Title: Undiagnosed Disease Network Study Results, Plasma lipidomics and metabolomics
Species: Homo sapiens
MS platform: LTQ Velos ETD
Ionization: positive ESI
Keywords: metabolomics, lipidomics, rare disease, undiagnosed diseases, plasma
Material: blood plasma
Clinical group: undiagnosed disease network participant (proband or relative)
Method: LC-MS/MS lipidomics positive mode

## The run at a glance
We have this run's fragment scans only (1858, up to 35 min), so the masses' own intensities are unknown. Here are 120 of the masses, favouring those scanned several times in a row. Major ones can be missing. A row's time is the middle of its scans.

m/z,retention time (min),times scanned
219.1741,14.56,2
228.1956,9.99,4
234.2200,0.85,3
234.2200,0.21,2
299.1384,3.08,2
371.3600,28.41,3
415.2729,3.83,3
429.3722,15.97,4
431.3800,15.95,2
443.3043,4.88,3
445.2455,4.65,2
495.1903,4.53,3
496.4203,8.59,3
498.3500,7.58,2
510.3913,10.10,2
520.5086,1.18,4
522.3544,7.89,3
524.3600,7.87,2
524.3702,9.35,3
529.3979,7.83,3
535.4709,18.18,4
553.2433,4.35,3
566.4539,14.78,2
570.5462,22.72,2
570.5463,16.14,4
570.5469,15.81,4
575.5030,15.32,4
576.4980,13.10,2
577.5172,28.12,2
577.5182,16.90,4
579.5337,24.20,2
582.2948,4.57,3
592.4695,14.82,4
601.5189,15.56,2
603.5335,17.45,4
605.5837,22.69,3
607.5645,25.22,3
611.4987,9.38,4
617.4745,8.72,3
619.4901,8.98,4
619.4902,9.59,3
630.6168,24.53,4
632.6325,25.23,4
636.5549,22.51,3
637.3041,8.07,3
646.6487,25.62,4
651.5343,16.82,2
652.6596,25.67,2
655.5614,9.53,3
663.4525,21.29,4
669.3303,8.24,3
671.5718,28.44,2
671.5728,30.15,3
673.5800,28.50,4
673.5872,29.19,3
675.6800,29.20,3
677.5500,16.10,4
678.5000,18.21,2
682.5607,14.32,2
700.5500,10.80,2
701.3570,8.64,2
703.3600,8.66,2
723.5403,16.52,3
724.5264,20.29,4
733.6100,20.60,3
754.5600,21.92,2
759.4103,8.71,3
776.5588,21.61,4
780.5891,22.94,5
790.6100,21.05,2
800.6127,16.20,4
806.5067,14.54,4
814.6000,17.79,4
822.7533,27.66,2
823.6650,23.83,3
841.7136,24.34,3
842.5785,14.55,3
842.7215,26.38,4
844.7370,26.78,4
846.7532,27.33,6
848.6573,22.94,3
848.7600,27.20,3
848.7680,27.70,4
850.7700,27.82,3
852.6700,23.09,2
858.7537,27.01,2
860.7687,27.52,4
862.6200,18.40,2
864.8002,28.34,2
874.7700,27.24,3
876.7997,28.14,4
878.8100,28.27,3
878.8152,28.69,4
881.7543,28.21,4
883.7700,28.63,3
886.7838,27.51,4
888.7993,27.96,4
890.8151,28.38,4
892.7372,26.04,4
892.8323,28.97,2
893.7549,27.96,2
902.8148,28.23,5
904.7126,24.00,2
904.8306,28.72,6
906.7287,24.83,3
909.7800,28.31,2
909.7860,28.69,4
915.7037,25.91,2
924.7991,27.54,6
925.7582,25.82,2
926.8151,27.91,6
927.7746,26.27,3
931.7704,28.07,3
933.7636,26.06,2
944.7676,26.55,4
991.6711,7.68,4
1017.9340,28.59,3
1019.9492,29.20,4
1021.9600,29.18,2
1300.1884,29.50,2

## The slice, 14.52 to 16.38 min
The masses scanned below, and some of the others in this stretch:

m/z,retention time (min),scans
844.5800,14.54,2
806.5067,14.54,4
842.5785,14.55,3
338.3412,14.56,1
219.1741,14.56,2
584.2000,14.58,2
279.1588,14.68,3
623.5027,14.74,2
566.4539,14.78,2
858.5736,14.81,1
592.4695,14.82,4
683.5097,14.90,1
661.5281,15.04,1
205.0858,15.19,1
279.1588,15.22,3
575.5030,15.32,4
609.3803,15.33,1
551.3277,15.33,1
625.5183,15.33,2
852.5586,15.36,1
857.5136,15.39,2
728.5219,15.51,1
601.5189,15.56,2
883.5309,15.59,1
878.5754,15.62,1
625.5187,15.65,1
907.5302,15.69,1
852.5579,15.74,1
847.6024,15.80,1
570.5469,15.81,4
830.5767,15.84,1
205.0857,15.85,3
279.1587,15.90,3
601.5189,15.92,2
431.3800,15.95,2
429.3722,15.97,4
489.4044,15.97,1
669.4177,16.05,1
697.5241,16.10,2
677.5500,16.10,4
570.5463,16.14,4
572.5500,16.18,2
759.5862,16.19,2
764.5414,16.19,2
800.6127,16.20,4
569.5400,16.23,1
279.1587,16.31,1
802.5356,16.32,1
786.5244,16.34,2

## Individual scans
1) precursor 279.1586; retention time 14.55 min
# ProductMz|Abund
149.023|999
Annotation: C16H23O4+; most likely C16H22O4 as [M+H]+. No structure assigned. Confidence 0.98.
Peak assignments: 149.023 C8H5O3+

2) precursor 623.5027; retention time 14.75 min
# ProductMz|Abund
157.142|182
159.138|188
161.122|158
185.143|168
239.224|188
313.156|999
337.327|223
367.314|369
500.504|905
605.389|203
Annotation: The ion is C41H67O4+. This scan alone may not settle the call. Much of the strong signal is not assigned to this ion.

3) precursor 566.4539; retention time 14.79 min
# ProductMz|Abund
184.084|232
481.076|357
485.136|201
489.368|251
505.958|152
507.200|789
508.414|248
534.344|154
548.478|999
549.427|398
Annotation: The ion is C30H65NO6P+. This scan alone may not settle the call.

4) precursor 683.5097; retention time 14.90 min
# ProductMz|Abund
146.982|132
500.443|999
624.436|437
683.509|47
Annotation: C36H73N2NaO6P+; most likely C36H73N2O6P as [M+Na]+. No structure assigned. Confidence 0.97.
Peak assignments: 683.509 C36H73N2NaO6P+ precursor | 624.436 C33H64NNaO6P+ (loss of C3H9N) | 500.443 C31H59NNaO2+ | 146.982 C2H5NaO4P+

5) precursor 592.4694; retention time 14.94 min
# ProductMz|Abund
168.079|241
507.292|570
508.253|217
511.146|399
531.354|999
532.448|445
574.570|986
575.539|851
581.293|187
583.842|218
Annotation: The ion is C32H67NO6P+. This scan alone may not settle the call. Much of the strong signal is not assigned to this ion.

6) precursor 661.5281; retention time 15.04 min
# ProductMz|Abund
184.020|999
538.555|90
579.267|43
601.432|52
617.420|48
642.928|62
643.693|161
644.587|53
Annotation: Tentative composition C36H74N2O6P+. This scan alone may not settle the call. Much of the strong signal is not assigned to this ion.

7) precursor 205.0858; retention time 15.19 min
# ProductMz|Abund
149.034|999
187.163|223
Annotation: Tentative composition C12H13O3+. This scan alone may not settle the call. Much of the strong signal is not assigned to this ion.

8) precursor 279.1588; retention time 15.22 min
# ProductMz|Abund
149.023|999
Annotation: [M+H]+ of C16H22O4; a weak lead is Dibutyl phthalate, CCCCOC(=O)c1ccccc1C(=O)OCCCC or something close to it. Confidence 0.51.
Peak assignments: 149.023 C8H5O3+

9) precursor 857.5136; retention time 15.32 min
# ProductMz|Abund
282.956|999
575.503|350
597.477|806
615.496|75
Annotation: The ion is C43H79NaO13P+. Confidence 0.94. Class: Glycerophospholipids. This scan alone may not settle the call.

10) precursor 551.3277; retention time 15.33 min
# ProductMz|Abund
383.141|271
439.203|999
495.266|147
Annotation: [M+H]+ of C34H47O4P; best candidate, uncertain: bis(2,4-ditert-butylphenyl) phenyl phosphate, CC(C)(C)c1ccc(OP(=O)(Oc2ccccc2)Oc2ccc(C(C)(C)C)cc2C(C)(C)C)c(C(C)(C)C)c1. Confidence 0.55.
Peak assignments: 495.266 C30H40O4P+ (loss of C4H8) | 439.203 C26H32O4P+ | 383.141 C22H24O4P+
Structure candidates for C34H47O4P [M+H]+, most likely first: bis(2,4-ditert-butylphenyl) phenyl phosphate, CC(C)(C)c1ccc(OP(=O)(Oc2ccccc2)Oc2ccc(C(C)(C)C)cc2C(C)(C)C)c(C(C)(C)C)c1, p=55% | something else, p=45%

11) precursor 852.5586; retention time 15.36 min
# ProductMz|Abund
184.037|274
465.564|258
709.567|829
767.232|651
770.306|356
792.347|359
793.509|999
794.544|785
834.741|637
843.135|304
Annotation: Tentative composition C43H83NO13P+. Another ion of the same compound would help confirm this. Much of the strong signal is not assigned to this ion.

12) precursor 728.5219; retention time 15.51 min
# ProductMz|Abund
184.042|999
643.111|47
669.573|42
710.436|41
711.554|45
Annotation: Tentative composition C40H75NO8P+. This scan alone may not settle the call.

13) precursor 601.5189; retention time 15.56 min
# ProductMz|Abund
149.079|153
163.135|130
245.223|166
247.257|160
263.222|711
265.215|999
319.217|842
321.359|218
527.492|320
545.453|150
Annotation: Tentative composition C39H69O4+. This scan alone may not settle the call.

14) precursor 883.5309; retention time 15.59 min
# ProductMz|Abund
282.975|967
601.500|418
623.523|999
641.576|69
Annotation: Tentative composition C47H80O13P+. This scan alone may not settle the call.

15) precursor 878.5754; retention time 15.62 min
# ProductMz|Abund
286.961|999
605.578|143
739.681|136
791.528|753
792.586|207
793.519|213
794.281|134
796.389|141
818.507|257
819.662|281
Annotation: Tentative composition C45H85NO13P+. Another ion of the same compound would help confirm this.

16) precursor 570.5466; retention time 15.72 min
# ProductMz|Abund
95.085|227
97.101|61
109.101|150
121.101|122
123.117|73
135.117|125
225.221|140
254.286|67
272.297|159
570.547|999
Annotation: Low-mass fragments fit 135.117 C10H15+, 123.117 C9H15+, 121.101 C9H13+, 109.101 C8H13+, 97.101 C7H13+, 95.085 C7H11+.

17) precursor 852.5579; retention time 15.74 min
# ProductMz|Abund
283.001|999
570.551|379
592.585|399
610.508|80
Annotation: Tentative composition C43H83NO13P+. Confidence 0.52.
Peak assignments: 283.001 C11H8O7P+

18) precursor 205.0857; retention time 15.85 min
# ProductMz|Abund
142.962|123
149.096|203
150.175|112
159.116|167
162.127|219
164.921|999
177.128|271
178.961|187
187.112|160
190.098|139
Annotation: Reads as inorganic or metal-containing ion. This scan alone may not settle the call. Confidence 0.78.

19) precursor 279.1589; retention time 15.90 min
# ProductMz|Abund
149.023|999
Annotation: C16H23O4+; most likely C16H22O4 as [M+H]+. No structure assigned. Confidence 0.77.
Peak assignments: 149.023 C8H5O3+
Structure candidates for C16H22O4 [M+H]+, most likely first: Dibutyl phthalate, CCCCOC(=O)c1ccccc1C(=O)OCCCC, p=27% | Diisobutyl phthalate, CC(C)COC(=O)c1ccccc1C(=O)OCC(C)C, p=6% | Octyl hydrogen phthalate, CCCCCCCCOC(=O)c1ccccc1C(=O)O, p=6% | something else, p=61%

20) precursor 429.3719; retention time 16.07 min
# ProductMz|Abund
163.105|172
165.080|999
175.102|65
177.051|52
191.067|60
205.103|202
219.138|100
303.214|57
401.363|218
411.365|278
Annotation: The ion is C29H49O2+. This scan alone may not settle the call. Much of the strong signal is not assigned to this ion.

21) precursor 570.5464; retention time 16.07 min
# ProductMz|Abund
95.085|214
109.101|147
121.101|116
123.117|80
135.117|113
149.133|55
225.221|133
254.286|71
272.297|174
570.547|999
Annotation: Low-mass fragments fit 149.133 C11H17+, 135.117 C10H15+, 123.117 C9H15+, 121.101 C9H13+, 109.101 C8H13+, 95.085 C7H11+.

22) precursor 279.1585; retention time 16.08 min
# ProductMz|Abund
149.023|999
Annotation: C16H23O4+; most likely C16H22O4 as [M+H]+. No structure assigned. Confidence 0.76. Class: Benzene and substituted derivatives.
Peak assignments: 149.023 C8H5O3+
Structure candidates for C16H22O4 [M+H]+, most likely first: Diisobutyl phthalate, CC(C)COC(=O)c1ccccc1C(=O)OCC(C)C, p=29% | Dibutyl phthalate, CCCCOC(=O)c1ccccc1C(=O)OCCCC, p=8% | Octyl hydrogen phthalate, CCCCCCCCOC(=O)c1ccccc1C(=O)O, p=6% | something else, p=57%

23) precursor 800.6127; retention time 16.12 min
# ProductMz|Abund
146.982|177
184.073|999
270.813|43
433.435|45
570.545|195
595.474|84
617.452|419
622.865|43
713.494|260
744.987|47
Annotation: Tentative composition C45H87NO8P+.
Peak assignments: 617.452 C34H66O7P+ | 570.545 C35H72NO4+ | 184.073 C5H15NO4P+

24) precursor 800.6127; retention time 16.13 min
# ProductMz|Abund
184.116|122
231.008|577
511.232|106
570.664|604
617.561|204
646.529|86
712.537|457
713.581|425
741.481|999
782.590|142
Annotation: Tentative composition C45H87NO8P+. This scan alone may not settle the call.

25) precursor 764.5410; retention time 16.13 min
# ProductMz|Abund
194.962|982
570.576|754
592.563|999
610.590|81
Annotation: Tentative composition C40H79NO10P+. This scan alone may not settle the call.

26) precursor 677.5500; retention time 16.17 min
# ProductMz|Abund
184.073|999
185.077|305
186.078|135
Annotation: Tentative composition C37H76N2O6P+. What was isolated is the M+2 isotope of that ion. Confidence 0.51.

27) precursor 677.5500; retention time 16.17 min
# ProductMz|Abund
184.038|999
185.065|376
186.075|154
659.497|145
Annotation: Tentative composition C37H76N2O6P+. What was isolated is the M+2 isotope of that ion. Confidence 0.55.

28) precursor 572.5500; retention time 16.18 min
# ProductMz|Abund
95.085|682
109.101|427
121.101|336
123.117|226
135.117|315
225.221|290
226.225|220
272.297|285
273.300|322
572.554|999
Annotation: Low-mass fragments fit 135.117 C10H15+, 123.117 C9H15+, 121.101 C9H13+, 109.101 C8H13+, 95.085 C7H11+.

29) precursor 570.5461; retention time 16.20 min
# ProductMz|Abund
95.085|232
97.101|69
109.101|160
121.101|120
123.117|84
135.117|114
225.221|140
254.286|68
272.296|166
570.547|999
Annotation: Low-mass fragments fit 135.117 C10H15+, 123.117 C9H15+, 121.101 C9H13+, 109.101 C8H13+, 97.101 C7H13+, 95.085 C7H11+.

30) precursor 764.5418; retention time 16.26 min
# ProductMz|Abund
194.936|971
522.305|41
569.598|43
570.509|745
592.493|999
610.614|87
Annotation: Tentative composition C40H79NO10P+. This scan alone may not settle the call. Confidence 0.71.
Peak assignments: 592.493 C36H66NO5+ | 570.509 C34H68NO5+

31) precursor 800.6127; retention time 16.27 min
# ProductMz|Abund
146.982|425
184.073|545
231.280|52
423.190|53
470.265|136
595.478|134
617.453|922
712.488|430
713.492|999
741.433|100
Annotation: Tentative composition C45H87NO8P+. This scan alone may not settle the call.

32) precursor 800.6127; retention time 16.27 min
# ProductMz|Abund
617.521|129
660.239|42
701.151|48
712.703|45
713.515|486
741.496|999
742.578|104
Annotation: Tentative composition C45H87NO8P+. This scan alone may not settle the call. Much of the strong signal is not assigned to this ion.

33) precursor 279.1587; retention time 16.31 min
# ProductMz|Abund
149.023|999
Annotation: C16H23O4+; most likely C16H22O4 as [M+H]+. No structure assigned. Confidence 0.77.
Peak assignments: 149.023 C8H5O3+
Structure candidates for C16H22O4 [M+H]+, most likely first: Dibutyl phthalate, CCCCOC(=O)c1ccccc1C(=O)OCCCC, p=29% | Diisobutyl phthalate, CC(C)COC(=O)c1ccccc1C(=O)OCC(C)C, p=8% | Octyl hydrogen phthalate, CCCCCCCCOC(=O)c1ccccc1C(=O)O, p=6% | something else, p=57%

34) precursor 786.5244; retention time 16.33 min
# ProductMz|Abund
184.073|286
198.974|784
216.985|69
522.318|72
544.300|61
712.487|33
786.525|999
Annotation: Tentative composition C40H78NNaO10P+. Another ion of the same compound would help confirm this. Confidence 0.70.
Peak assignments: 786.525 C40H78NNaO10P+ precursor | 712.487 C37H72NNaO8P+ (loss of C3H6O2) | 544.300 C25H48NNaO8P+

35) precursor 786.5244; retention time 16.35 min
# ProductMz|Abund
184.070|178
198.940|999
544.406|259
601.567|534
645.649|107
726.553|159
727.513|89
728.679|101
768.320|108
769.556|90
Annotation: Tentative composition C40H78NNaO10P+. Another ion of the same compound would help confirm this. Confidence 0.69.
Peak assignments: 601.567 C37H78O3P+

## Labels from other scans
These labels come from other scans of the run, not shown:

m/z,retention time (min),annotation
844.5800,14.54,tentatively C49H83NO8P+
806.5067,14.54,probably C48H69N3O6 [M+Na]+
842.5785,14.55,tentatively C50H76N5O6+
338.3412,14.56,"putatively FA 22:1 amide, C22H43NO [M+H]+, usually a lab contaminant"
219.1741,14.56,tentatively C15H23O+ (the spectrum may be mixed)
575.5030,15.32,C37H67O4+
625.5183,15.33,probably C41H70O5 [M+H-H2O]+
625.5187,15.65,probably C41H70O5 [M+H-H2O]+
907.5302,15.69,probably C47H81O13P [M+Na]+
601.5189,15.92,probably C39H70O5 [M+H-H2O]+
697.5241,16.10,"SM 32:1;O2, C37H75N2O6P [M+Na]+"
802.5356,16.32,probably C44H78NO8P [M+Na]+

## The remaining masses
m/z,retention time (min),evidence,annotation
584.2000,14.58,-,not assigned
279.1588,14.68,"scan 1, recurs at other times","probably C16H22O4 [M+H]+ (perhaps background, or a peak's tail)"
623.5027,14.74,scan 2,probably C41H67O4+ (the spectrum may be mixed)
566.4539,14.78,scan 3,probably C30H65NO6P+
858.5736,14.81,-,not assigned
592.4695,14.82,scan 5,probably C32H67NO6P+ (the spectrum may be mixed)
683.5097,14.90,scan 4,probably C36H73N2O6P [M+Na]+
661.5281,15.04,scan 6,tentatively C36H74N2O6P+ (the spectrum may be mixed)
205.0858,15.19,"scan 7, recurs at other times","tentatively C12H13O3+ (the spectrum may be mixed) (perhaps background, or a peak's tail)"
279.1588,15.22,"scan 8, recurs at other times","tentatively Dibutyl phthalate or an isomer, C16H22O4 [M+H]+, usually a lab contaminant (perhaps background, or a peak's tail)"
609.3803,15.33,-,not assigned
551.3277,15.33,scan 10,"tentatively bis(2,4-ditert-butylphenyl) phenyl phosphate, C34H47O4P [M+H]+, usually a lab contaminant"
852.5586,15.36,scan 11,tentatively C43H83NO13P+ (the spectrum may be mixed)
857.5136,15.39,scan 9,probably C43H79NaO13P+
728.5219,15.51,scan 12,tentatively C40H75NO8P+
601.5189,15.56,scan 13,tentatively C39H69O4+
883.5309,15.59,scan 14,tentatively C47H80O13P+
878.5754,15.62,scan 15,tentatively C45H85NO13P+
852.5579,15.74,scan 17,tentatively C43H83NO13P+
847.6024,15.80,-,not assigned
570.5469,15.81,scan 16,not assigned
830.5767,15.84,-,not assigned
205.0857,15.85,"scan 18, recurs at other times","probably an inorganic or metal-containing ion (perhaps background, or a peak's tail)"
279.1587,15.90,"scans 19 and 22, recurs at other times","probably C16H22O4 [M+H]+ (perhaps background, or a peak's tail)"
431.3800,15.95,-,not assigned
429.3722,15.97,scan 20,probably C29H49O2+ (the spectrum may be mixed)
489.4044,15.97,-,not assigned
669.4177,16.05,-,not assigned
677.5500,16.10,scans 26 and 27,perhaps an isotope peak of C37H76N2O6P+
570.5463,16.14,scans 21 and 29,not assigned
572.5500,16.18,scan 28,not assigned
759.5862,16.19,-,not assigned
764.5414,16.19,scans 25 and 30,tentatively C40H79NO10P+
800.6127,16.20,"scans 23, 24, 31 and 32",tentatively C45H87NO8P+
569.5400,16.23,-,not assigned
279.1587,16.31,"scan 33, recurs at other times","probably C16H22O4 [M+H]+ (perhaps background, or a peak's tail)"
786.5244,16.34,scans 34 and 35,tentatively C40H78NNaO10P+